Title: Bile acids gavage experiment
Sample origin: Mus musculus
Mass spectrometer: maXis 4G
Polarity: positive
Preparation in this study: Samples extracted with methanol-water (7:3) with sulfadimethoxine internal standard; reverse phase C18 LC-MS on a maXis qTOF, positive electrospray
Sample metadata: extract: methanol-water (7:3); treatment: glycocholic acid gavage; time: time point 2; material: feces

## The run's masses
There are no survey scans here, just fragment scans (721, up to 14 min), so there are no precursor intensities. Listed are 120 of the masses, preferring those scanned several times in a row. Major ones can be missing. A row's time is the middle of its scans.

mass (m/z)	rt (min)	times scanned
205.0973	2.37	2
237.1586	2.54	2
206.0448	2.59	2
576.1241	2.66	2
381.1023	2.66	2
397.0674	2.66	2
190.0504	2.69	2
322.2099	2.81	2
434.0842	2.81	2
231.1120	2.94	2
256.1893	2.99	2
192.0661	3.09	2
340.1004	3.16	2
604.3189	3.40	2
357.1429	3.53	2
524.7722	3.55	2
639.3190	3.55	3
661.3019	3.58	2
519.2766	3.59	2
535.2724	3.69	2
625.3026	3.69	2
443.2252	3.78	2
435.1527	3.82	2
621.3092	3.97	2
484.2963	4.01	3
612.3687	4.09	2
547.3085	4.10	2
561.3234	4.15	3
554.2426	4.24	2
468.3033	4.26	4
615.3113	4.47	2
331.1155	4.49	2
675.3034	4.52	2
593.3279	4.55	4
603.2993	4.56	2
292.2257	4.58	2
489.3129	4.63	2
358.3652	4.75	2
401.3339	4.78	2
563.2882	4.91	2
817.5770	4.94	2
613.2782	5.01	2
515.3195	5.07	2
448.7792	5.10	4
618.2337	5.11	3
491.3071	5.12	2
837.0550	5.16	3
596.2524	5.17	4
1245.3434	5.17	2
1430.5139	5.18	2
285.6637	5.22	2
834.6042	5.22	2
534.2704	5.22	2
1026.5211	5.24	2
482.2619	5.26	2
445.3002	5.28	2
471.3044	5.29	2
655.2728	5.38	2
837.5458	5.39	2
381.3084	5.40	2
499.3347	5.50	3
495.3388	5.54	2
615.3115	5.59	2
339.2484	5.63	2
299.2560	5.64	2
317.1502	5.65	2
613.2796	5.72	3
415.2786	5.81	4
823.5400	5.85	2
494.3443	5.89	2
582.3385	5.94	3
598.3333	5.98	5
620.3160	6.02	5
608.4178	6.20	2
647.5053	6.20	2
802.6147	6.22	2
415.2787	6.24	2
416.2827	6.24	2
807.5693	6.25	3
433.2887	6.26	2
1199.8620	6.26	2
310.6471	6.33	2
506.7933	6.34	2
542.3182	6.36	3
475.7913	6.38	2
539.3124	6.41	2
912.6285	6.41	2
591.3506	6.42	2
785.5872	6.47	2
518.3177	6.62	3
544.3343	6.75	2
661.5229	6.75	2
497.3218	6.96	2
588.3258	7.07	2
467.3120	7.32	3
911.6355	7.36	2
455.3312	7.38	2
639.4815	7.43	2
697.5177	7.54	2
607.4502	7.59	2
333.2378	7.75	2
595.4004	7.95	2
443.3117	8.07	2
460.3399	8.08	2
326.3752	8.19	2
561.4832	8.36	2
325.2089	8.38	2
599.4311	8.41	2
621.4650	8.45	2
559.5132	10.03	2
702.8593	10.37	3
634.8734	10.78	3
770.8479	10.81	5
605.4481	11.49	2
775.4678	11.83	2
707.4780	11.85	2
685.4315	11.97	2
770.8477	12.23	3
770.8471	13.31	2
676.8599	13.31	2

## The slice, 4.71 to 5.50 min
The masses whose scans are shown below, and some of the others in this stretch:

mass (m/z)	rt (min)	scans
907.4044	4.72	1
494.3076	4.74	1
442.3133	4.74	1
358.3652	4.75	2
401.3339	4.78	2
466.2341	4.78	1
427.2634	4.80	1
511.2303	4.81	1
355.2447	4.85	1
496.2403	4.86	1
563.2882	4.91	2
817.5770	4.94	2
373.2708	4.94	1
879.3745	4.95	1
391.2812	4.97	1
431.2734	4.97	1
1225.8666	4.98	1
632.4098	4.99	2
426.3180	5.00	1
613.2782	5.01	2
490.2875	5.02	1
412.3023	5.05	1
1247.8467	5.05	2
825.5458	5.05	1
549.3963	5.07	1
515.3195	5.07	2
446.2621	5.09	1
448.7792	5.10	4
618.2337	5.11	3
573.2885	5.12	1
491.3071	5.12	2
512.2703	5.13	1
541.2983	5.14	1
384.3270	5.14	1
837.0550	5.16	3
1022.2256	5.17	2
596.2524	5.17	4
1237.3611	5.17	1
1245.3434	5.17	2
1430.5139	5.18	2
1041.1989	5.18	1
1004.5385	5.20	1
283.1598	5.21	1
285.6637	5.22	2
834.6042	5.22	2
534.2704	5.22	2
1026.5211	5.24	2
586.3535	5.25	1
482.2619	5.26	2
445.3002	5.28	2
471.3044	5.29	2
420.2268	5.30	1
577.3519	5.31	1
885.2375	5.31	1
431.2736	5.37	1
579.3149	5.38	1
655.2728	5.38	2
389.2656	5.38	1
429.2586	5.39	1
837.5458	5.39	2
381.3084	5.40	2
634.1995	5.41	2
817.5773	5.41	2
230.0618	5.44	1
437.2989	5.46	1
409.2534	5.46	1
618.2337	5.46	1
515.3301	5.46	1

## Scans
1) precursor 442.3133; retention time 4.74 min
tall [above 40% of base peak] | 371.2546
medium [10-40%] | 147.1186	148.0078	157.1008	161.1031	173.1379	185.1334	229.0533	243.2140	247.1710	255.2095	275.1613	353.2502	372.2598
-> Ion C24H44NO6+, likely [M+NH4]+ of C24H40O6; structure open.

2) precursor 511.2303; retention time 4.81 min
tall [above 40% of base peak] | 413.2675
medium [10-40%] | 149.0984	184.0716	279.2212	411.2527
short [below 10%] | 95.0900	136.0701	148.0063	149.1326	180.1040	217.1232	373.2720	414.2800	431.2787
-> Tentative composition C24H40NaO8S+.
Fragment ions:
  431.2787 = C24H40NaO5+ loss of SO3
  413.2675 = C24H38NaO4+ loss of H2O4S
  373.2720 = C22H38NaO3+
  217.1232 = C14H17O2+
  149.1326 = C11H17+

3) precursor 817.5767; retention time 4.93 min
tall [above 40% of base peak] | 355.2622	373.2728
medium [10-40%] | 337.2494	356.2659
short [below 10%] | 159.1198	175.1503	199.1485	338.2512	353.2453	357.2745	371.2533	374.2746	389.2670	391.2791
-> Ion formula C48H81O10+; adduct and structure open. Class: Steroids and steroid derivatives.
Fragment ions:
  373.2728 = C24H37O3+
  355.2622 = C24H35O2+
  199.1485 = C15H19+

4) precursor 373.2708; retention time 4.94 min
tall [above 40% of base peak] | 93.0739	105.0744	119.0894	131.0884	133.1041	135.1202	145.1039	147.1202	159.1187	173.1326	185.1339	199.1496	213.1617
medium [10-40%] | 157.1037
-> Ion formula C24H37O3+; adduct and structure open. Some main peaks are unassigned, so the spectrum may be mixed.

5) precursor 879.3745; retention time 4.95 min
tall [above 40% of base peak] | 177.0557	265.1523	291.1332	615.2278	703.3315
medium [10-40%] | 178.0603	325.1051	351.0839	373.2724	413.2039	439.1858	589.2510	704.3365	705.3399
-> Ion C48H55N4O12+, likely [M+H]+ of C48H54N4O12; structure open.
Fragment ions:
  351.0839 = C15H15N2O8+
  291.1332 = C15H19N2O4+
  177.0557 = C10H9O3+
Structure candidates for C48H54N4O12 [M+H]+, most likely first:
  COc1cc(C=CC(=O)NCCCCNC(=O)C=Cc2cc(OC)c3c(c2)C(C(=O)NCCCCNC(=O)C=Cc2ccc(O)c(OC)c2)C(c2ccc(O)c(OC)c2)O3)ccc1O (in silico), p=0.12
  other, p=0.88

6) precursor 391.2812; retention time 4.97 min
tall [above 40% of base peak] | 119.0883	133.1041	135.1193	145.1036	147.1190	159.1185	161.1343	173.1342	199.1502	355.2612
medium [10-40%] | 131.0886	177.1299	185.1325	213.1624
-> Ion formula C24H39O4+; adduct and structure open. This scan alone may not settle the call. Some main peaks are unassigned, so the spectrum may be mixed.

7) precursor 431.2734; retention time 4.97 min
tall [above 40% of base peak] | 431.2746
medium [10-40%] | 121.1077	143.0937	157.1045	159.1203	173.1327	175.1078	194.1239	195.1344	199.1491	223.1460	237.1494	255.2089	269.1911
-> Ion formula C24H40NaO5+; adduct and structure open. This scan alone may not settle the call.

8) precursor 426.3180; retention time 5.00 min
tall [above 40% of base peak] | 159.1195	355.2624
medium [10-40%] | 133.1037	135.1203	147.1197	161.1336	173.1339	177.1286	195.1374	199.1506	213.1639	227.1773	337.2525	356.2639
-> [M+NH4]+ of C24H40O5, probably Muricholic acid, CC(CCC(=O)O)C1CCC2C3C(O)C(O)C4CC(O)CCC4(C)C3CCC12C. Class: Steroids and steroid derivatives.
Fragment ions:
  355.2624 = C24H35O2+
  337.2525 = C24H33O+
  213.1639 = C16H21+
  195.1374 = C12H19O2+
  177.1286 = C12H17O+
  173.1339 = C13H17+
  161.1336 = C12H17+
Structure candidates for C24H40O5 [M+NH4]+, most likely first:
  Muricholic acid, CC(CCC(=O)O)C1CCC2C3C(O)C(O)C4CC(O)CCC4(C)C3CCC12C, p=0.71
  CC(CCC(=O)O)C1CCC2C3C(O)CC4CC(O)CCC4(C)C3C(O)CC12C, p=0.05
  other, p=0.24

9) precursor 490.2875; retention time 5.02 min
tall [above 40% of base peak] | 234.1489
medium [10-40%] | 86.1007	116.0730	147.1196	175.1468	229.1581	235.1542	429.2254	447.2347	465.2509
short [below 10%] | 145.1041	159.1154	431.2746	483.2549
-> Tentative composition C26H40N3O6+.
Fragment ions:
  447.2347 = C23H33N3O6+•
  429.2254 = C25H33O6+ loss of CH7N3
  234.1489 = C14H20NO2+
  229.1581 = C16H21O+

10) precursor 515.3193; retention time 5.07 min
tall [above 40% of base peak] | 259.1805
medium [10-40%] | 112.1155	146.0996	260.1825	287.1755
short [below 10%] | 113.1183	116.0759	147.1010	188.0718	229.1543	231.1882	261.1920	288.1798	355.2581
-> Ion C28H43N4O5+, likely [M+H]+ of C28H42N4O5; structure open. Class: Carboxylic acids and derivatives.
Fragment ions:
  287.1755 = C17H23N2O2+
  259.1805 = C16H23N2O+

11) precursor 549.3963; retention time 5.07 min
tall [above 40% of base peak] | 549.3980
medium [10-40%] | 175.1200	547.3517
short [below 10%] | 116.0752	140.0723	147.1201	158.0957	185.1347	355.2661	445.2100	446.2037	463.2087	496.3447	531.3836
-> Ion formula C30H53N4O5+; adduct and structure open. This scan alone may not settle the call.

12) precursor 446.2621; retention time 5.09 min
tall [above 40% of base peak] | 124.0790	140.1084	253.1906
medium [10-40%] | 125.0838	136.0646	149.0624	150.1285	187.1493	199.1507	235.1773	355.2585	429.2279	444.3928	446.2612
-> Small ions: 150.1285 C10H16N+, 140.1084 C8H14NO+.

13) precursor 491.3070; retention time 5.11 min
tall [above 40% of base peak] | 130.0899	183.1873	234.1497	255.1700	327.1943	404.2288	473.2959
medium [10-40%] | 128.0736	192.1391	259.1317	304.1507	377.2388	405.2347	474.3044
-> Tentative composition C27H43N2O6+. This scan alone may not settle the call.
Fragment ions:
  404.2288 = C22H32N2O5+•
  259.1317 = C16H19O3+
  255.1700 = C13H23N2O3+
  234.1497 = C14H20NO2+
  192.1391 = C12H18NO+

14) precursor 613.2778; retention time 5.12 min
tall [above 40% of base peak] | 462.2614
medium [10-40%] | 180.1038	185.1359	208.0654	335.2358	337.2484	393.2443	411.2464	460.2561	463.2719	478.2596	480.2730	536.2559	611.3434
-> Tentative composition C26H49N2O10S2+.
Fragment ions:
  463.2719 = C23H43O7S+
  337.2484 = C19H33N2O3+
  208.0654 = C7H14NO4S+
  185.1359 = C11H21S+
Structure candidates for C26H45NO10S2 [M+NH4]+, most likely first:
  3-Sulfocholyltaurine, CC(CCC(=O)NCCS(=O)(=O)O)C1CCC2C3C(O)CC4CC(OS(=O)(=O)O)CCC4(C)C3CC(O)C12C, p=0.32
  other, p=0.68

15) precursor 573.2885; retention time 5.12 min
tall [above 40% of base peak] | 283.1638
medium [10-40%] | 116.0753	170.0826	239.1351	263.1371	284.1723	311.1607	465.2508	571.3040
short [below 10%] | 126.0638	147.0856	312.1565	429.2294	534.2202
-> Tentative composition C29H41N4O8+. This scan alone may not settle the call.
Fragment ions:
  312.1565 = C14H22N3O5+
  311.1607 = C15H23N2O5+
  284.1723 = C11H26NO7+
  239.1351 = C7H19N4O5+
  170.0826 = C8H12NO3+

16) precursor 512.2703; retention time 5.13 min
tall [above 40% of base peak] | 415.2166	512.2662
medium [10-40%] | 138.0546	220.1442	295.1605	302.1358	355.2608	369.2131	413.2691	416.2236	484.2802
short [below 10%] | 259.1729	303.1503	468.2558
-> Precursor loses CO to 484.2802.

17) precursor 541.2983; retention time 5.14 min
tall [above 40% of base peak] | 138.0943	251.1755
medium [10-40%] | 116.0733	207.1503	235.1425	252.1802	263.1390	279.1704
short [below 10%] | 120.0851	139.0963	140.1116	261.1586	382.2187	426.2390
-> Ion C29H41N4O6+, likely [M+H]+ of C29H40N4O6; structure open.
Fragment ions:
  426.2390 = C24H32N3O4+
  382.2187 = C27H28NO+
  279.1704 = C15H23N2O3+
  263.1390 = C14H19N2O3+
  261.1586 = C15H21N2O2+
  251.1755 = C14H23N2O2+
  207.1503 = C12H19N2O+

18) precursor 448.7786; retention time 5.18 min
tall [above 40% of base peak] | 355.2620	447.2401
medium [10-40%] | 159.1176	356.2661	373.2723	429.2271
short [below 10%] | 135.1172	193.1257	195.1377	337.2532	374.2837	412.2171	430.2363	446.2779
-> Small ions: 159.1176 C12H15+, 135.1172 C10H15+.

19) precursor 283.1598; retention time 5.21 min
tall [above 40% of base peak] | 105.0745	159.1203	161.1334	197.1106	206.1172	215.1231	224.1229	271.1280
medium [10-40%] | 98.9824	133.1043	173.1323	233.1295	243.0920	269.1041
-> Small ions: 161.1334 C12H17+.

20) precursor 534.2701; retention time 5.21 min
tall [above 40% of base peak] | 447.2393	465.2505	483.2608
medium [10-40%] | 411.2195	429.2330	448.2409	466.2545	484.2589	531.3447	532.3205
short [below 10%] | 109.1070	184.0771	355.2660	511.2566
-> No confident match or formula.

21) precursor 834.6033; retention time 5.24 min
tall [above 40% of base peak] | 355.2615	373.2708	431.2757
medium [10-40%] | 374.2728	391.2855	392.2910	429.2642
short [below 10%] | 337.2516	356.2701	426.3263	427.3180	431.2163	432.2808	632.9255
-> Tentative composition C48H84NO10+. Class: Steroids and steroid derivatives.
Fragment ions:
  431.2757 = C33H35+
  429.2642 = C26H37O5+
  427.3180 = C28H43O3+
  391.2855 = C24H39O4+
  355.2615 = C24H35O2+
  337.2516 = C24H33O+

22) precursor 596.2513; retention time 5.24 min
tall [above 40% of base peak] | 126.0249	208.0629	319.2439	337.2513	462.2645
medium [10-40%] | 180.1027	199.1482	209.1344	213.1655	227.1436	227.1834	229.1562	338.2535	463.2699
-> [M+H]+ of C26H45NO10S2; a weak lead is 3-Sulfocholyltaurine, CC(CCC(=O)NCCS(=O)(=O)O)C1CCC2C3C(O)CC4CC(OS(=O)(=O)O)CCC4(C)C3CC(O)C12C or something close to it. Class: Steroids and steroid derivatives.
Fragment ions:
  337.2513 = C24H33O+
  227.1834 = C14H27S+
  227.1436 = C16H19O+
  213.1655 = C16H21+
  209.1344 = C16H17+
  208.0629 = C7H14NO4S+
  199.1482 = C15H19+
  180.1027 = C10H14NO2+
Structure candidates for C26H45NO10S2 [M+H]+, most likely first:
  3-Sulfocholyltaurine, CC(CCC(=O)NCCS(=O)(=O)O)C1CCC2C3C(O)CC4CC(OS(=O)(=O)O)CCC4(C)C3CC(O)C12C, p=0.40
  CC(CCC(=O)NCCS(=O)(=O)O)C1CCC2C3C(OS(=O)(=O)O)CC4CC(O)CCC4(C)C3CC(O)C12C, p=0.13
  CC(CCC(=O)NCCS(=O)(=O)O)C1CCC2C3C(OS(=O)(=O)O)C(O)C4CC(O)CCC4(C)C3CCC12C, p=0.06
  other, p=0.41

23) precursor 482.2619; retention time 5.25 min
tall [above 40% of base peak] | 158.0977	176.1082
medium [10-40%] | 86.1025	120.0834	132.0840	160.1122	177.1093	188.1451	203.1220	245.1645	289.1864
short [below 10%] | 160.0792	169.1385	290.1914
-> Small ions: 160.1122 C11H14N+, 158.0977 C11H12N+.

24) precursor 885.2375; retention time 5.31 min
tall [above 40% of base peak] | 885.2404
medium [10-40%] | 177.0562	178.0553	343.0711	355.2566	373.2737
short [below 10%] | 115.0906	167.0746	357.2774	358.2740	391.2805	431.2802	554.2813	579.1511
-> Likely COc1cc(C=CC(=O)OCC2OC(COC(C)=O)(OC3OC(COC(C)=O)C(OC(C)=O)C(O)C3OC(C)=O)C(OC(=O)C=Cc3ccc(O)c(OC)c3)C2O)ccc1O or a close isomer (C40H46O21, [M+Na]+). Class: Carboxylic acids and derivatives. This scan alone may not settle the call.
Fragment ions:
  885.2404 = C40H46NaO21+ (precursor)
  343.0711 = C23H12NaO2+
  177.0562 = C10H9O3+
Structure candidates for C40H46O21 [M+Na]+, most likely first:
  COc1cc(C=CC(=O)OCC2OC(COC(C)=O)(OC3OC(COC(C)=O)C(OC(C)=O)C(O)C3OC(C)=O)C(OC(=O)C=Cc3ccc(O)c(OC)c3)C2O)ccc1O, p=0.16
  COc1cc(C=CC(=O)OCC2OC(COC(C)=O)(OC3OC(COC(C)=O)C(O)C(OC(C)=O)C3OC(C)=O)C(OC(=O)C=Cc3ccc(O)c(OC)c3)C2O)ccc1O, p=0.09
  COc1cc(C=CC(=O)OCC2OC(COC(C)=O)(OC3OC(COC(C)=O)C(OC(C)=O)C(OC(C)=O)C3O)C(OC(=O)C=Cc3ccc(O)c(OC)c3)C2O)ccc1O, p=0.05
  COc1cc(C=CC(=O)OCC2OC(CO)(OC3OC(COC(C)=O)C(OC(C)=O)C(O)C3OC(C)=O)C(OC(=O)C=Cc3ccc(OC(C)=O)c(OC)c3)C2O)ccc1O (in silico), p=0.04
  other, p=0.66

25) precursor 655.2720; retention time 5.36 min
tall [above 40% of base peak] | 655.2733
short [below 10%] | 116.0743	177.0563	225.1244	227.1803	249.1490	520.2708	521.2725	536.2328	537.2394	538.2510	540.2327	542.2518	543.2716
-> Tentative composition C36H39N4O8+. This scan alone may not settle the call.
Fragment ions:
  655.2733 = C36H39N4O8+ (precursor)
  543.2716 = C34H39O6+
  538.2510 = C33H34N2O5+•
  249.1490 = C15H21O3+
  227.1803 = C17H23+
  225.1244 = C11H17N2O3+
  177.0563 = C13H7N+•

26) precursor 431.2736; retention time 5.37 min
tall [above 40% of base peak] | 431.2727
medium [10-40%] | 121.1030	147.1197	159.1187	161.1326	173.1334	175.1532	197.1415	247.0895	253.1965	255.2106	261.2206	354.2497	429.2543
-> Small ions: 173.1334 C13H17+, 161.1326 C12H17+.

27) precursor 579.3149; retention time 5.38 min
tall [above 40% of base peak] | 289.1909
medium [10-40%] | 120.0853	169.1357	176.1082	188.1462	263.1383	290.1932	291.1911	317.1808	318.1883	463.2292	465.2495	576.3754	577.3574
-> Tentative composition C29H47N4O6S+.
Fragment ions:
  465.2495 = C26H33N4O4+
  289.1909 = C17H25N2O2+
  263.1383 = C14H19N2O3+
  188.1462 = C10H22NS+
  176.1082 = C11H14NO+
  120.0853 = C5H14NS+
Structure candidates for C29H46N4O6S [M+H]+, most likely first:
  CC(=O)NC(CCc1ccccc1)C(=O)NC(CC(C)C)C(=O)NC(C)C(=O)NC(C=CS(C)(=O)=O)CC(C)C, p=0.22
  other, p=0.78

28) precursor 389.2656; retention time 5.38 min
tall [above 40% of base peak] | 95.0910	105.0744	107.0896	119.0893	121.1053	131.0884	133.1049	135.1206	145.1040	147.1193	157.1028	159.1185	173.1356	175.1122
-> Ion formula C24H37O4+; adduct and structure open. This scan alone may not settle the call. Some main peaks are unassigned, so the spectrum may be mixed.

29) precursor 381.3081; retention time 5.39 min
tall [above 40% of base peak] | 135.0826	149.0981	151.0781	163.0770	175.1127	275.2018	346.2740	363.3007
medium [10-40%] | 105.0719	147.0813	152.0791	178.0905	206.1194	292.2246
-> Tentative composition C22H41N2O3+. This spectrum alone may not be enough to confirm it. Some main peaks are unassigned, so the spectrum may be mixed.

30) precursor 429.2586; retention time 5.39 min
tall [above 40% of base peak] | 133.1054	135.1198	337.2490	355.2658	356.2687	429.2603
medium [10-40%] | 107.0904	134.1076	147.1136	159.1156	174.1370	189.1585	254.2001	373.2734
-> Tentative composition C24H38NaO5+.
Fragment ions:
  429.2603 = C24H38NaO5+ (precursor)
  356.2687 = C22H37NaO2+•
  355.2658 = C24H35O2+
  337.2490 = C22H34NaO+ loss of C2H4O4

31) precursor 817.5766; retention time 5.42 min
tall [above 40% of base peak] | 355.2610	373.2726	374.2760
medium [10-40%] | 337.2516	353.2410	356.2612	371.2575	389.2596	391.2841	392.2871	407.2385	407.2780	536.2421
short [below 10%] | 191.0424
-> Ion formula C48H81O10+; adduct and structure open.
Fragment ions:
  407.2780 = C24H39O5+
  407.2385 = C30H31O+
  391.2841 = C24H39O4+
  373.2726 = C24H37O3+
  371.2575 = C24H35O3+
  355.2610 = C24H35O2+
  337.2516 = C24H33O+

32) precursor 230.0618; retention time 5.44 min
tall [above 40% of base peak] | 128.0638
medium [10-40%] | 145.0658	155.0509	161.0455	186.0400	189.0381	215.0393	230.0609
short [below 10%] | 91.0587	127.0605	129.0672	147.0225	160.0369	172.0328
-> Ion formula C13H12NOS+; adduct and structure open. This scan alone may not settle the call. Some main peaks are unassigned, so the spectrum may be mixed.

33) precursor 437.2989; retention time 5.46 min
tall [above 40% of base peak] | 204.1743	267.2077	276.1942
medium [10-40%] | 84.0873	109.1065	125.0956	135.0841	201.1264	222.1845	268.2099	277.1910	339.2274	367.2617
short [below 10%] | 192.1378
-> Tentative composition C24H41N2O5+. This scan alone may not settle the call.
Fragment ions:
  367.2617 = C20H35N2O4+ loss of C4H6O
  339.2274 = C18H31N2O4+ loss of C6H10O
  277.1910 = C16H25N2O2+
  267.2077 = C15H27N2O2+
  222.1845 = C14H24NO+
  204.1743 = C14H22N+
  201.1264 = C14H17O+
  192.1378 = C12H18NO+
  125.0956 = C8H13O+

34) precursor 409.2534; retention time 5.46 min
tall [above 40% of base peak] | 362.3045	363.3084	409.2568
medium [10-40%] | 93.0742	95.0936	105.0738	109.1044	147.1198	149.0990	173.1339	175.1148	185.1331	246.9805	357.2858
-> Tentative composition C23H37O6+. This spectrum alone may not be enough to confirm it. Some main peaks are unassigned, so the spectrum may be mixed.

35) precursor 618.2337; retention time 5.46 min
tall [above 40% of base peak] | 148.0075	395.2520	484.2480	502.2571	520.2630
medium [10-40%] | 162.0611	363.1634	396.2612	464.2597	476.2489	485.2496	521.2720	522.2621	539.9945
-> Ion C26H45NNaO10S2+, likely [M+Na]+ of C26H45NO10S2; structure open. Class: Steroids and steroid derivatives.
Fragment ions:
  522.2621 = C26H43NaO7S+•
  521.2720 = C26H42NaO9+ loss of H3NOS2
  148.0075 = C4H6NO3S+
Structure candidates for C26H45NO10S2 [M+Na]+, most likely first:
  3-Sulfocholyltaurine, CC(CCC(=O)NCCS(=O)(=O)O)C1CCC2C3C(O)CC4CC(OS(=O)(=O)O)CCC4(C)C3CC(O)C12C, p=0.07
  CC(CCC(=O)NCCS(=O)(=O)O)C1CCC2C3C(OS(=O)(=O)O)C(O)C4CC(O)CCC4(C)C3CCC12C, p=0.03
  CC(CCC(=O)NCCS(=O)(=O)O)C1CCC2C3C(OS(=O)(=O)O)CC4CC(O)CCC4(C)C3CC(O)C12C, p=0.03
  other, p=0.87

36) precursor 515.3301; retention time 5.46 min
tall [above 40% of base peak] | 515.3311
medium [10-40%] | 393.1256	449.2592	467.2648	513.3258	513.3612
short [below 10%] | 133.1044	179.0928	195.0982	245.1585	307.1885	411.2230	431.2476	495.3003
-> Unknown.

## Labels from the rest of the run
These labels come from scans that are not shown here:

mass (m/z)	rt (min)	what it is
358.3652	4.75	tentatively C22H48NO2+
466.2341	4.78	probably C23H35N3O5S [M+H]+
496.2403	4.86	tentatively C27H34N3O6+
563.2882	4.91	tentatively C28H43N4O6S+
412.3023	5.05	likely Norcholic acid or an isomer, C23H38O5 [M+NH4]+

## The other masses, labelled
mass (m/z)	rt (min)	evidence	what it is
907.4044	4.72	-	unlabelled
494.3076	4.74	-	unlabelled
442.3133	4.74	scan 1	probably C24H40O6 [M+NH4]+
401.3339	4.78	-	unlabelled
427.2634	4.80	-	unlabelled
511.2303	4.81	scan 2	tentatively C24H40NaO8S+
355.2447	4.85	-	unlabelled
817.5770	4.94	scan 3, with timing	probably [2M+H]+ of the molecule that gives 426.3180 (likely Muricholic acid)
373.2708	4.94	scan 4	probably C24H37O3+ (the spectrum may be mixed)
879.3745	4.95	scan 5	probably C48H54N4O12 [M+H]+
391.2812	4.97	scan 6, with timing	probably [M+H-H2O]+ of the molecule that gives 426.3180 (likely Muricholic acid)
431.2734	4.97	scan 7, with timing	probably [M+Na]+ of the molecule that gives 426.3180 (likely Muricholic acid)
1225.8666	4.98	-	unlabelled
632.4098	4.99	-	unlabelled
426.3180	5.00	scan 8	likely Muricholic acid, C24H40O5 [M+NH4]+
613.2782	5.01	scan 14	tentatively C26H49N2O10S2+
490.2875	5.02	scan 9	tentatively C26H40N3O6+
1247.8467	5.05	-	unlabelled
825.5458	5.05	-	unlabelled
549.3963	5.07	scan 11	probably C30H53N4O5+
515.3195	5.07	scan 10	probably C28H42N4O5 [M+H]+
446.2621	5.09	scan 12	unlabelled
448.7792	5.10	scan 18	unlabelled
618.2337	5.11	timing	probably [M+Na]+ of the molecule that gives 596.2524 (tentatively 3-Sulfocholyltaurine or an isomer)
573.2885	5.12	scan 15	tentatively C29H41N4O8+
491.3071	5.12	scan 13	tentatively C27H43N2O6+
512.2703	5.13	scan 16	unlabelled
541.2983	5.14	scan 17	probably C29H40N4O6 [M+H]+
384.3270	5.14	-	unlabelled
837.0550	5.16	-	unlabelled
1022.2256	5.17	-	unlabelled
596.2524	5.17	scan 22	tentatively 3-Sulfocholyltaurine or an isomer, C26H45NO10S2 [M+H]+
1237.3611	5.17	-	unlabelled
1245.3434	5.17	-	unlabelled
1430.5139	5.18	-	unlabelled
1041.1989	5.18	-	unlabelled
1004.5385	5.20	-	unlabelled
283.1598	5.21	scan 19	unlabelled
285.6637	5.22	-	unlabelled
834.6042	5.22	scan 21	tentatively C48H84NO10+
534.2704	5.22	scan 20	unlabelled
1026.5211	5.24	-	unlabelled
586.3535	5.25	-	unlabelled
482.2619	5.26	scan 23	unlabelled
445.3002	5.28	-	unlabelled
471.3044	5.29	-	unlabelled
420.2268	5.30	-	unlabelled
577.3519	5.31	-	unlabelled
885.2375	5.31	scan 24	likely COc1cc(C=CC(=O)OCC2OC(COC(C)=O)(OC3OC(COC(C)=O)C(OC(C)=O)C(O)C3OC(C)=O)C(OC(=O)C=Cc3ccc(O)c(OC)c3)C2O)ccc1O or an isomer, C40H46O21 [M+Na]+
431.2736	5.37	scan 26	unlabelled
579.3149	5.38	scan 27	tentatively C29H47N4O6S+
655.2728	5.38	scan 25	tentatively C36H39N4O8+
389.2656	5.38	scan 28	probably C24H37O4+ (the spectrum may be mixed)
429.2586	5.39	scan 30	tentatively C24H38NaO5+
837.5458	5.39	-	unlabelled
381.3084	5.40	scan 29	tentatively C22H41N2O3+ (the spectrum may be mixed)
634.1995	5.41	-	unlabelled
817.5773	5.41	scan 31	C48H81O10+
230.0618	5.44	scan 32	probably C13H12NOS+ (the spectrum may be mixed)
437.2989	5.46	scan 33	tentatively C24H41N2O5+
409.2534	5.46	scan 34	tentatively C23H37O6+ (the spectrum may be mixed)
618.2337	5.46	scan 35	probably C26H45NO10S2 [M+Na]+
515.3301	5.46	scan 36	unlabelled

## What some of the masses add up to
- At 5.00 min, 4 masses probably come from one molecule, likely Muricholic acid (C24H40O5): 426.3180 [M+NH4]+, 431.2734 [M+Na]+, 391.2812 [M+H-H2O]+ and 817.5770 [2M+H]+.
- At 5.17 min, 2 masses probably come from one molecule, tentatively 3-Sulfocholyltaurine or an isomer (C26H45NO10S2): 596.2524 [M+H]+ and 618.2337 [M+Na]+.